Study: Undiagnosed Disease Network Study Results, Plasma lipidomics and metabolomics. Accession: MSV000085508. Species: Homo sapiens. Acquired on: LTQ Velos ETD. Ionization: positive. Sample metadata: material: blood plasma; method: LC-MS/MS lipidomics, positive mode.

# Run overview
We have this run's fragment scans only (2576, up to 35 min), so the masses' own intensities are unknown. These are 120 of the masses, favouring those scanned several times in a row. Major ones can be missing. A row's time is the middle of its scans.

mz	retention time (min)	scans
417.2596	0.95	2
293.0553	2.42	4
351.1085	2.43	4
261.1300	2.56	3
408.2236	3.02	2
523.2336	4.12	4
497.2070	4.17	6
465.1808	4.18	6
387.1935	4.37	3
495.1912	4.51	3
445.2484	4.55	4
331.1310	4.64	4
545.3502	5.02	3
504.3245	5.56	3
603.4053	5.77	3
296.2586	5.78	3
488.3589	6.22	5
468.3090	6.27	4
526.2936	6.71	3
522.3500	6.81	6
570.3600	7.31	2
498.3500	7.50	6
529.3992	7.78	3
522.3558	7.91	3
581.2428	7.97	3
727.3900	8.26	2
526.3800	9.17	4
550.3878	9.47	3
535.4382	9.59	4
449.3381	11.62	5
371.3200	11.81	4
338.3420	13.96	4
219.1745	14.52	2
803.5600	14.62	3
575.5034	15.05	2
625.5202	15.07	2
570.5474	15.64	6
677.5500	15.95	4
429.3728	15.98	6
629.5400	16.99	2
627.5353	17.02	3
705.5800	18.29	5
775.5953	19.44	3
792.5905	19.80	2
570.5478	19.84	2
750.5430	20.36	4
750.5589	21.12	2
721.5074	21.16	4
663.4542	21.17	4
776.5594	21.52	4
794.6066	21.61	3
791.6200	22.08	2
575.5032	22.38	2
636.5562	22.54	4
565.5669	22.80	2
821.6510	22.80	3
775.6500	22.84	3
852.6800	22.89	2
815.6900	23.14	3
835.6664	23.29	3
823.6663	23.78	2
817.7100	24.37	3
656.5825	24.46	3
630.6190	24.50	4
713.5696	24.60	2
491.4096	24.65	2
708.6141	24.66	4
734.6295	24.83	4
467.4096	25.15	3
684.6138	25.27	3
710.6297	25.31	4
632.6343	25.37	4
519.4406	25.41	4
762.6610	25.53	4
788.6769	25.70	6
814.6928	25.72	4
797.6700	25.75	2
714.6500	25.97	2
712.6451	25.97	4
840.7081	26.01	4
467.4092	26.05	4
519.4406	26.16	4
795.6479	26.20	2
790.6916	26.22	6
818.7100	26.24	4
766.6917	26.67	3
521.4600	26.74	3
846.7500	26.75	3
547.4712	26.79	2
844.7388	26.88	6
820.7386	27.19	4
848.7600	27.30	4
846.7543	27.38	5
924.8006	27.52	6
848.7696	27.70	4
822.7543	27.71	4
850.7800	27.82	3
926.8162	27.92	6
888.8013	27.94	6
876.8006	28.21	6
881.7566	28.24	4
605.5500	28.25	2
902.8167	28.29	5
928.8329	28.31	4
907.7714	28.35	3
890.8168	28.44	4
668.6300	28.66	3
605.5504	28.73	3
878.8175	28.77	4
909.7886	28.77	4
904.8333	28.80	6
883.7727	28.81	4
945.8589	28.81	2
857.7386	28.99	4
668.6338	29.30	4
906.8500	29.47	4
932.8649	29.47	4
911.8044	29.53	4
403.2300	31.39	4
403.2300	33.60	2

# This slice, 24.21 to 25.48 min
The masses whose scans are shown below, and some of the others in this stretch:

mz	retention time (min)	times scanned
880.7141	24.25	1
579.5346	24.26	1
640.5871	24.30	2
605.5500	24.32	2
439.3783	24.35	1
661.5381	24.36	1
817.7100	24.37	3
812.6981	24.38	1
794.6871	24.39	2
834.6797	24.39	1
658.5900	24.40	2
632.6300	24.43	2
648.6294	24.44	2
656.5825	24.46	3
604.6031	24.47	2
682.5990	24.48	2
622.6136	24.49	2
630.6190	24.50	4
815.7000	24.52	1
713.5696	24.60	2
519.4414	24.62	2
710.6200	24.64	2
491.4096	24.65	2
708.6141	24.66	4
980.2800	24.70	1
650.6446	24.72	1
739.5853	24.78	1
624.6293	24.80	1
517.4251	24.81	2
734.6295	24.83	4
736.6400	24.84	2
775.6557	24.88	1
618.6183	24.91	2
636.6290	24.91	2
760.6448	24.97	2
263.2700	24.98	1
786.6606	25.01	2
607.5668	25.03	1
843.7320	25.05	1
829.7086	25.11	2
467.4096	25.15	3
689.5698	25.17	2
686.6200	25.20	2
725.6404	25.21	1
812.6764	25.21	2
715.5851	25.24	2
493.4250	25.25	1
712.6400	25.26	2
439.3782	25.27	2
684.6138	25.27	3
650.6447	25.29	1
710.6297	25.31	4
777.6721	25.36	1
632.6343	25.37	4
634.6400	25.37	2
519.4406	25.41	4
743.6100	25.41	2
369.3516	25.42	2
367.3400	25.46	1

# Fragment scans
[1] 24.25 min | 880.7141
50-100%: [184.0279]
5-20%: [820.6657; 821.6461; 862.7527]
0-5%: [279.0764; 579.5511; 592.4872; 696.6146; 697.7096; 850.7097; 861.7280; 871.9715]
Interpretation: Tentative composition C52H99NO7P+. A better scan would help confirm this. Estimated probability 0.73.
Peaks: 184.0279 C8H9O3P+•; 697.7096 C45H93O4+; 821.6461 C49H90O7P+

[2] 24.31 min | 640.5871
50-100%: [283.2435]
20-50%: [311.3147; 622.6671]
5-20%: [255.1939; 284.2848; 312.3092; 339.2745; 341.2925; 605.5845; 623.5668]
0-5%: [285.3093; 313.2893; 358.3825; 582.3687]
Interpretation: Tentative composition C39H78NO5+. A better scan would help confirm this.

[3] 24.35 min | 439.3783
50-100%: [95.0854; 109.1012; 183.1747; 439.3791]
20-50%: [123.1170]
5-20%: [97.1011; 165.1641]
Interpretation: Tentative composition C27H51O4+. Estimated probability 0.80. Class: Glycerolipids.
Peaks: 95.0854 C7H11+; 97.1011 C7H13+; 109.1012 C8H13+; 123.1170 C9H15+; 165.1641 C12H21+; 183.1747 C12H23O+; 439.3791 C27H51O4+ (precursor)

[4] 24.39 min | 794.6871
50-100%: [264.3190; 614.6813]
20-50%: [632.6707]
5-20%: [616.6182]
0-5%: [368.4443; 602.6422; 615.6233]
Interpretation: Tentative composition C48H92NO7+. A better scan would help confirm this.

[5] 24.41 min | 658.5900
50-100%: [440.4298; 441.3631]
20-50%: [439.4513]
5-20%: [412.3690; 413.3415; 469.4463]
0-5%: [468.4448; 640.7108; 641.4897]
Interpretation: Tentative composition C39H78NO6+. The selected precursor is its M+2 isotope peak.

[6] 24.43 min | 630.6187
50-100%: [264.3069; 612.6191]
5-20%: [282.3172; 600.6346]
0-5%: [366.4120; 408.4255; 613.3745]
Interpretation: Tentative composition C42H80NO2+. A better scan would help confirm this. Some main peaks are unassigned, so the spectrum may be mixed.

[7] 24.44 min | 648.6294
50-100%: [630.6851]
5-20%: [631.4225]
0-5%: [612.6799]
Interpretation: Ion formula C42H82NO3+; adduct and structure open. A better scan would help confirm this. Some main peaks are unassigned, so the spectrum may be mixed.

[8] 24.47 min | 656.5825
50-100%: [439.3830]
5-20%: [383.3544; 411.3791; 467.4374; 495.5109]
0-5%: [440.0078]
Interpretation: Ion formula C39H78NO6+; adduct and structure open.

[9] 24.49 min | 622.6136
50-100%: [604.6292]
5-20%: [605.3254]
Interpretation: Tentative composition C40H80NO3+. Some main peaks are unassigned, so the spectrum may be mixed.

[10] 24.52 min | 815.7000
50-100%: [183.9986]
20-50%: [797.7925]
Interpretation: Tentative composition C47H96N2O6P+.

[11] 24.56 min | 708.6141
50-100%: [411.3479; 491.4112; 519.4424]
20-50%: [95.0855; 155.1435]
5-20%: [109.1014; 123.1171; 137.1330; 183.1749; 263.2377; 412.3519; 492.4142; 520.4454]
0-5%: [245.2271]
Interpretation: [M+NH4]+ of TG 40:2, C43H78O6 (rule-based lipid annotation).
Peaks: 95.0855 C7H11+; 109.1014 C8H13+; 123.1171 C9H15+; 137.1330 C10H17+; 155.1435 C10H19O+; 183.1749 C12H23O+; 245.2271 C18H29+; 263.2377 C18H31O+; 411.3479 C25H47O4+; 491.4112 C31H55O4+; 519.4424 C33H59O4+

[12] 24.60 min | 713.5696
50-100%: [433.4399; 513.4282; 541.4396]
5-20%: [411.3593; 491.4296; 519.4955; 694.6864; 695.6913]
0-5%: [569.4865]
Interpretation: Comes out with scan 11, and the two masses fit one molecule, C43H78O6, as [M+NH4]+ there and [M+Na]+ here. That would make the ion C43H78NaO6+.
Peaks: 411.3593 C27H48NaO+; 491.4296 C28H59O6+; 513.4282 C32H58NaO3+

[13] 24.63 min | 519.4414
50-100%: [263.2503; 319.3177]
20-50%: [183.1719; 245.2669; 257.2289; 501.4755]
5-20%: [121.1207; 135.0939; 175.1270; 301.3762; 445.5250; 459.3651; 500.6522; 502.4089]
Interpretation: Ion formula C33H59O4+; adduct and structure open. A better scan would help confirm this.

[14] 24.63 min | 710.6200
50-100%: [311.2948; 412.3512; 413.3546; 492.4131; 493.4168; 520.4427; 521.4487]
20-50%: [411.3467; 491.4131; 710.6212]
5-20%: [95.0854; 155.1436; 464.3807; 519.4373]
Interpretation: Tentative composition C43H82NO6+. The selected precursor is its M+2 isotope peak.

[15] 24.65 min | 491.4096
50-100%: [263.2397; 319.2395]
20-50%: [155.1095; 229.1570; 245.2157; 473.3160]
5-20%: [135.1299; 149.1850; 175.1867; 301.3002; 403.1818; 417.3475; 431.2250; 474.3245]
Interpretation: Tentative composition C31H55O4+. A better scan would help confirm this.

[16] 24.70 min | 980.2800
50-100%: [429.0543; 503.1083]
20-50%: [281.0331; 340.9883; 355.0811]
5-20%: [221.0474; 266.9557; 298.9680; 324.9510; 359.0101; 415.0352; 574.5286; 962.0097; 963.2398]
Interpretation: Reads as siloxane background ion. A better scan would help confirm this. Estimated probability 0.93.

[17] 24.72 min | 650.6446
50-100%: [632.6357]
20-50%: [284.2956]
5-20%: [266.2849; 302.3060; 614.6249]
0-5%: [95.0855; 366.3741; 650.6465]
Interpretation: A weak lead: Cer 42:1;O2, C42H83NO3, [M+H]+. Estimated probability 0.67.
Peaks: 266.2849 C18H36N+; 284.2956 C18H38NO+; 302.3060 C18H40NO2+; 614.6249 C42H80NO+; 632.6357 C42H82NO2+; 650.6465 C42H84NO3+ (precursor)

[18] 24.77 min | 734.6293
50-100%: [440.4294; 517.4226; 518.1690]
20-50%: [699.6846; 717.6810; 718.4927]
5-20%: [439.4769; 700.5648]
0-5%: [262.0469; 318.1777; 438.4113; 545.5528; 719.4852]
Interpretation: Tentative composition C45H84NO6+. Some main peaks are unassigned, so the spectrum may be mixed.

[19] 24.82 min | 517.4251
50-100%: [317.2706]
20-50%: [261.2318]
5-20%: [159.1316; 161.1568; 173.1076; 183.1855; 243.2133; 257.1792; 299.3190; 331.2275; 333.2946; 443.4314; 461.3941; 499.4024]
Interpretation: Ion C33H57O4+, likely [M+H-H2O]+ of C33H58O5; structure open. Estimated probability 0.88. Class: Glycerolipids. A better scan would help confirm this.
Peaks: 317.2706 C18H37O4+; 331.2275 C21H31O3+

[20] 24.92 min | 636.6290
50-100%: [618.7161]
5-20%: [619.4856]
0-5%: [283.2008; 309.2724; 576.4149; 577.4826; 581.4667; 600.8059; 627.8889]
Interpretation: Ion formula C41H82NO3+; adduct and structure open. A better scan would help confirm this. Some main peaks are unassigned, so the spectrum may be mixed.

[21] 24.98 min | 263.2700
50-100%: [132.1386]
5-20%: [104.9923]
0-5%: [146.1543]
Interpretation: Tentative composition C14H35N2O2+. Estimated probability 0.74.
Peaks: 132.1386 C7H18NO+

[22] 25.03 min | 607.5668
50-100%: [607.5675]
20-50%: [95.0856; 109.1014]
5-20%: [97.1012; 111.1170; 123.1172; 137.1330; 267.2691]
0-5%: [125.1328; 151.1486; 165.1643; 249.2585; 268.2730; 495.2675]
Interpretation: Ion formula C39H75O4+; adduct and structure open. Estimated probability 1.00. Class: Glycerolipids.
Peaks: 95.0856 C7H11+; 97.1012 C7H13+; 109.1014 C8H13+; 111.1170 C8H15+; 123.1172 C9H15+; 125.1328 C9H17+; 137.1330 C10H17+; 151.1486 C11H19+; 165.1643 C12H21+; 249.2585 C18H33+; 267.2691 C18H35O+; 607.5675 C39H75O4+ (precursor)

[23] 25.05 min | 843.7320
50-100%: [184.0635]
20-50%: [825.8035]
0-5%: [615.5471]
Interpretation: Tentative composition C49H100N2O6P+. A better scan would help confirm this.

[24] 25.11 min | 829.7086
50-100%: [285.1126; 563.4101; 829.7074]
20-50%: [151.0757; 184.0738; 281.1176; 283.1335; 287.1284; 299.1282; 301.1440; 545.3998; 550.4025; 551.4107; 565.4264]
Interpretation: No confident formula. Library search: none.

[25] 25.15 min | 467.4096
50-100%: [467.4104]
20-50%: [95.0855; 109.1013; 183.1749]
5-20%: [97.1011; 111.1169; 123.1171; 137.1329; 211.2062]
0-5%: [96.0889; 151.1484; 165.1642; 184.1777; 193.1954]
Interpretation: Tentative composition C29H55O4+. Estimated probability 0.66. Class: Glycerolipids.
Peaks: 95.0855 C7H11+; 97.1011 C7H13+; 109.1013 C8H13+; 111.1169 C8H15+; 123.1171 C9H15+; 137.1329 C10H17+; 165.1642 C12H21+; 183.1749 C12H23O+; 193.1954 C14H25+; 211.2062 C14H27O+; 467.4104 C29H55O4+ (precursor)

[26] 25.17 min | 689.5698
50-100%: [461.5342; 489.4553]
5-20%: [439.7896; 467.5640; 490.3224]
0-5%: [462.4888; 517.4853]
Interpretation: Ion formula C41H78NaO6+; adduct and structure open. A better scan would help confirm this.

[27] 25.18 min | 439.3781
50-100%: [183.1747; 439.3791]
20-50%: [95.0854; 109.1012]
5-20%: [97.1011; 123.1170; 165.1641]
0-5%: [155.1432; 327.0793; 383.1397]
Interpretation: Tentative composition C27H51O4+. Estimated probability 0.80. Class: Glycerolipids.
Peaks: 95.0854 C7H11+; 97.1011 C7H13+; 109.1012 C8H13+; 123.1170 C9H15+; 165.1641 C12H21+; 183.1747 C12H23O+; 439.3791 C27H51O4+ (precursor)

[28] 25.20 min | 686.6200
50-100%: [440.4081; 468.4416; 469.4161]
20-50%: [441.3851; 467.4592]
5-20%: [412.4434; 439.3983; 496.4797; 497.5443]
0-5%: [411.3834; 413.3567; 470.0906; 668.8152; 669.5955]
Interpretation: Tentative composition C41H82NO6+. The selected precursor is its M+2 isotope peak.

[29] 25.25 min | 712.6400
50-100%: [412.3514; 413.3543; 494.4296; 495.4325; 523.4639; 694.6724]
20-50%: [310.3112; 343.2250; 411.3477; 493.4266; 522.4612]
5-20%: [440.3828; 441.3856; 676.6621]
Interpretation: Mass differences fit HCl to 676.6621. No confident formula. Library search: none.

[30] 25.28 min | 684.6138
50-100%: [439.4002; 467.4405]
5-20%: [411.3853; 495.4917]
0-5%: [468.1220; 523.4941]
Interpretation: Ion formula C41H82NO6+; adduct and structure open. A better scan would help confirm this. Some main peaks are unassigned, so the spectrum may be mixed.

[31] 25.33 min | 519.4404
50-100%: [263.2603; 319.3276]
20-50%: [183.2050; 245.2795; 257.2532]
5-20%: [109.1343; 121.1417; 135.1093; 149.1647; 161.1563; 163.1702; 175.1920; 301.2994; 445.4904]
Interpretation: Ion formula C33H59O4+; adduct and structure open. A better scan would help confirm this.

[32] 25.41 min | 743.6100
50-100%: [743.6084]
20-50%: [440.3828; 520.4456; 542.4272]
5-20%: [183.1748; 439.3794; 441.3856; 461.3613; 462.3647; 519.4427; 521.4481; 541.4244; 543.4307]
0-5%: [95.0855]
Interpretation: By mass alone: 95.0855 C7H11+. No confident formula. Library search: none.

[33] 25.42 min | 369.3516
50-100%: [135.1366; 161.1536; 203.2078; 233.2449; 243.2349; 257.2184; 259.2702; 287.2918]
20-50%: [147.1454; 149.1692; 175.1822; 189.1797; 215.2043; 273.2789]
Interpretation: Ion formula C27H45+; adduct and structure open. A better scan would help confirm this. Some main peaks are unassigned, so the spectrum may be mixed.

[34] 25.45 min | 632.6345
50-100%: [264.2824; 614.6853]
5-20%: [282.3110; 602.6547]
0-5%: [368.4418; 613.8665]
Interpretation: Tentative composition C42H82NO2+. A better scan would help confirm this. Some main peaks are unassigned, so the spectrum may be mixed.

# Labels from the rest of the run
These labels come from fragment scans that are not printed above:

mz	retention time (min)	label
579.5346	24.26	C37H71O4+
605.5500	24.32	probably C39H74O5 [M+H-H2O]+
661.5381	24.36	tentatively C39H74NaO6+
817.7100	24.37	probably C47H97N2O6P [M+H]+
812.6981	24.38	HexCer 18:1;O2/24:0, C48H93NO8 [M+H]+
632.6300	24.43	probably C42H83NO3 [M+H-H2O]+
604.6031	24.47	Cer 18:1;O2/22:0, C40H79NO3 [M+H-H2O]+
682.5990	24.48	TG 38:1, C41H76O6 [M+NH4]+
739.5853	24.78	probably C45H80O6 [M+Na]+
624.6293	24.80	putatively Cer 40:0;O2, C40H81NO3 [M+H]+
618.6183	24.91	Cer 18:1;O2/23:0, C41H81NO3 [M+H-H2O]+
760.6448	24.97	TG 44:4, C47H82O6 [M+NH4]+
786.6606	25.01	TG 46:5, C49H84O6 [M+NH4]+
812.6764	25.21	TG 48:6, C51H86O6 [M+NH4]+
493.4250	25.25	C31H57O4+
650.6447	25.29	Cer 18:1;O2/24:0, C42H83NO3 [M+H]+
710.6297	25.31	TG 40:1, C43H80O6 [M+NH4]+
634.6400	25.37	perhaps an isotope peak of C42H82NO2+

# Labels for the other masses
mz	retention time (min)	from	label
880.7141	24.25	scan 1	tentatively C52H99NO7P+
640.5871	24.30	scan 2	tentatively C39H78NO5+
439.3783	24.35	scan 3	tentatively C27H51O4+
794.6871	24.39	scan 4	tentatively C48H92NO7+
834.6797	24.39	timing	probably [M+Na]+ of the molecule that gives 812.6981 (HexCer 18:1;O2/24:0)
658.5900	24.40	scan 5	perhaps an isotope peak of C39H78NO6+
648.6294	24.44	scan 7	probably C42H82NO3+ (the spectrum may be mixed)
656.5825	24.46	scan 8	probably C39H78NO6+
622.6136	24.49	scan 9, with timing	probably [M+H]+ of the molecule that gives 604.6031 (Cer 18:1;O2/22:0)
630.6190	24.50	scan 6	tentatively C42H80NO2+ (the spectrum may be mixed)
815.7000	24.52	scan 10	tentatively C47H96N2O6P+
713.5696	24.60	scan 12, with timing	probably [M+Na]+ of the molecule that gives 708.6141 (TG 40:2)
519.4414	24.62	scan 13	probably C33H59O4+
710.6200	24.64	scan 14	perhaps an isotope peak of C43H82NO6+
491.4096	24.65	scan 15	tentatively C31H55O4+
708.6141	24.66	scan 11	TG 40:2, C43H78O6 [M+NH4]+
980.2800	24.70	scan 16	probably a siloxane background ion
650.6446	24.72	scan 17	tentatively Cer 42:1;O2, C42H83NO3 [M+H]+
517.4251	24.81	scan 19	probably C33H58O5 [M+H-H2O]+
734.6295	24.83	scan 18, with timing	probably [M+NH4]+ of the molecule that gives 739.5853 (C45H80O6)
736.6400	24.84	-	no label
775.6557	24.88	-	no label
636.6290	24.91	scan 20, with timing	probably [M+H]+ of the molecule that gives 618.6183 (Cer 18:1;O2/23:0)
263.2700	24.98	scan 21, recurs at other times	tentatively C14H35N2O2+ (perhaps background, or a peak's tail)
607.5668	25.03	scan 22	C39H75O4+
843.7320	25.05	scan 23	tentatively C49H100N2O6P+
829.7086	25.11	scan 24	no label
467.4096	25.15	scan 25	tentatively C29H55O4+
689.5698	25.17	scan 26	probably C41H78NaO6+
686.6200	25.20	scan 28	perhaps an isotope peak of C41H82NO6+
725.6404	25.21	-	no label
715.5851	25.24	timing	probably [M+Na]+ of the molecule that gives 710.6297 (TG 40:1)
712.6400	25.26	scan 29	no label
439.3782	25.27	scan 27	tentatively C27H51O4+
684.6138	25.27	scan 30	probably C41H82NO6+ (the spectrum may be mixed)
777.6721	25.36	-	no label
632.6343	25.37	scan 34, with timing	probably [M+H-H2O]+ of the molecule that gives 650.6447 (Cer 18:1;O2/24:0)
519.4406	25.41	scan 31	probably C33H59O4+
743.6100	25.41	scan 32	no label
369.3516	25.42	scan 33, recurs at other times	probably C27H45+ (the spectrum may be mixed) (perhaps background, or a peak's tail)
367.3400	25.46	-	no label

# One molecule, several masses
- At 24.38 min, 2 masses probably come from one molecule, HexCer 18:1;O2/24:0 (C48H93NO8): 812.6981 [M+H]+ and 834.6797 [M+Na]+.
- At 24.47 min, 2 masses probably come from one molecule, Cer 18:1;O2/22:0 (C40H79NO3): 604.6031 [M+H-H2O]+ and 622.6136 [M+H]+.
- At 24.66 min, 2 masses probably come from one molecule, TG 40:2 (C43H78O6): 708.6141 [M+NH4]+ and 713.5696 [M+Na]+.
- At 24.78 min, 2 masses probably come from one molecule, C45H80O6: 739.5853 [M+Na]+ and 734.6295 [M+NH4]+.
- At 24.91 min, 2 masses probably come from one molecule, Cer 18:1;O2/23:0 (C41H81NO3): 618.6183 [M+H-H2O]+ and 636.6290 [M+H]+.
- At 25.29 min, 2 masses probably come from one molecule, Cer 18:1;O2/24:0 (C42H83NO3): 650.6447 [M+H]+ and 632.6343 [M+H-H2O]+.
- At 25.31 min, 2 masses probably come from one molecule, TG 40:1 (C43H80O6): 710.6297 [M+NH4]+ and 715.5851 [M+Na]+.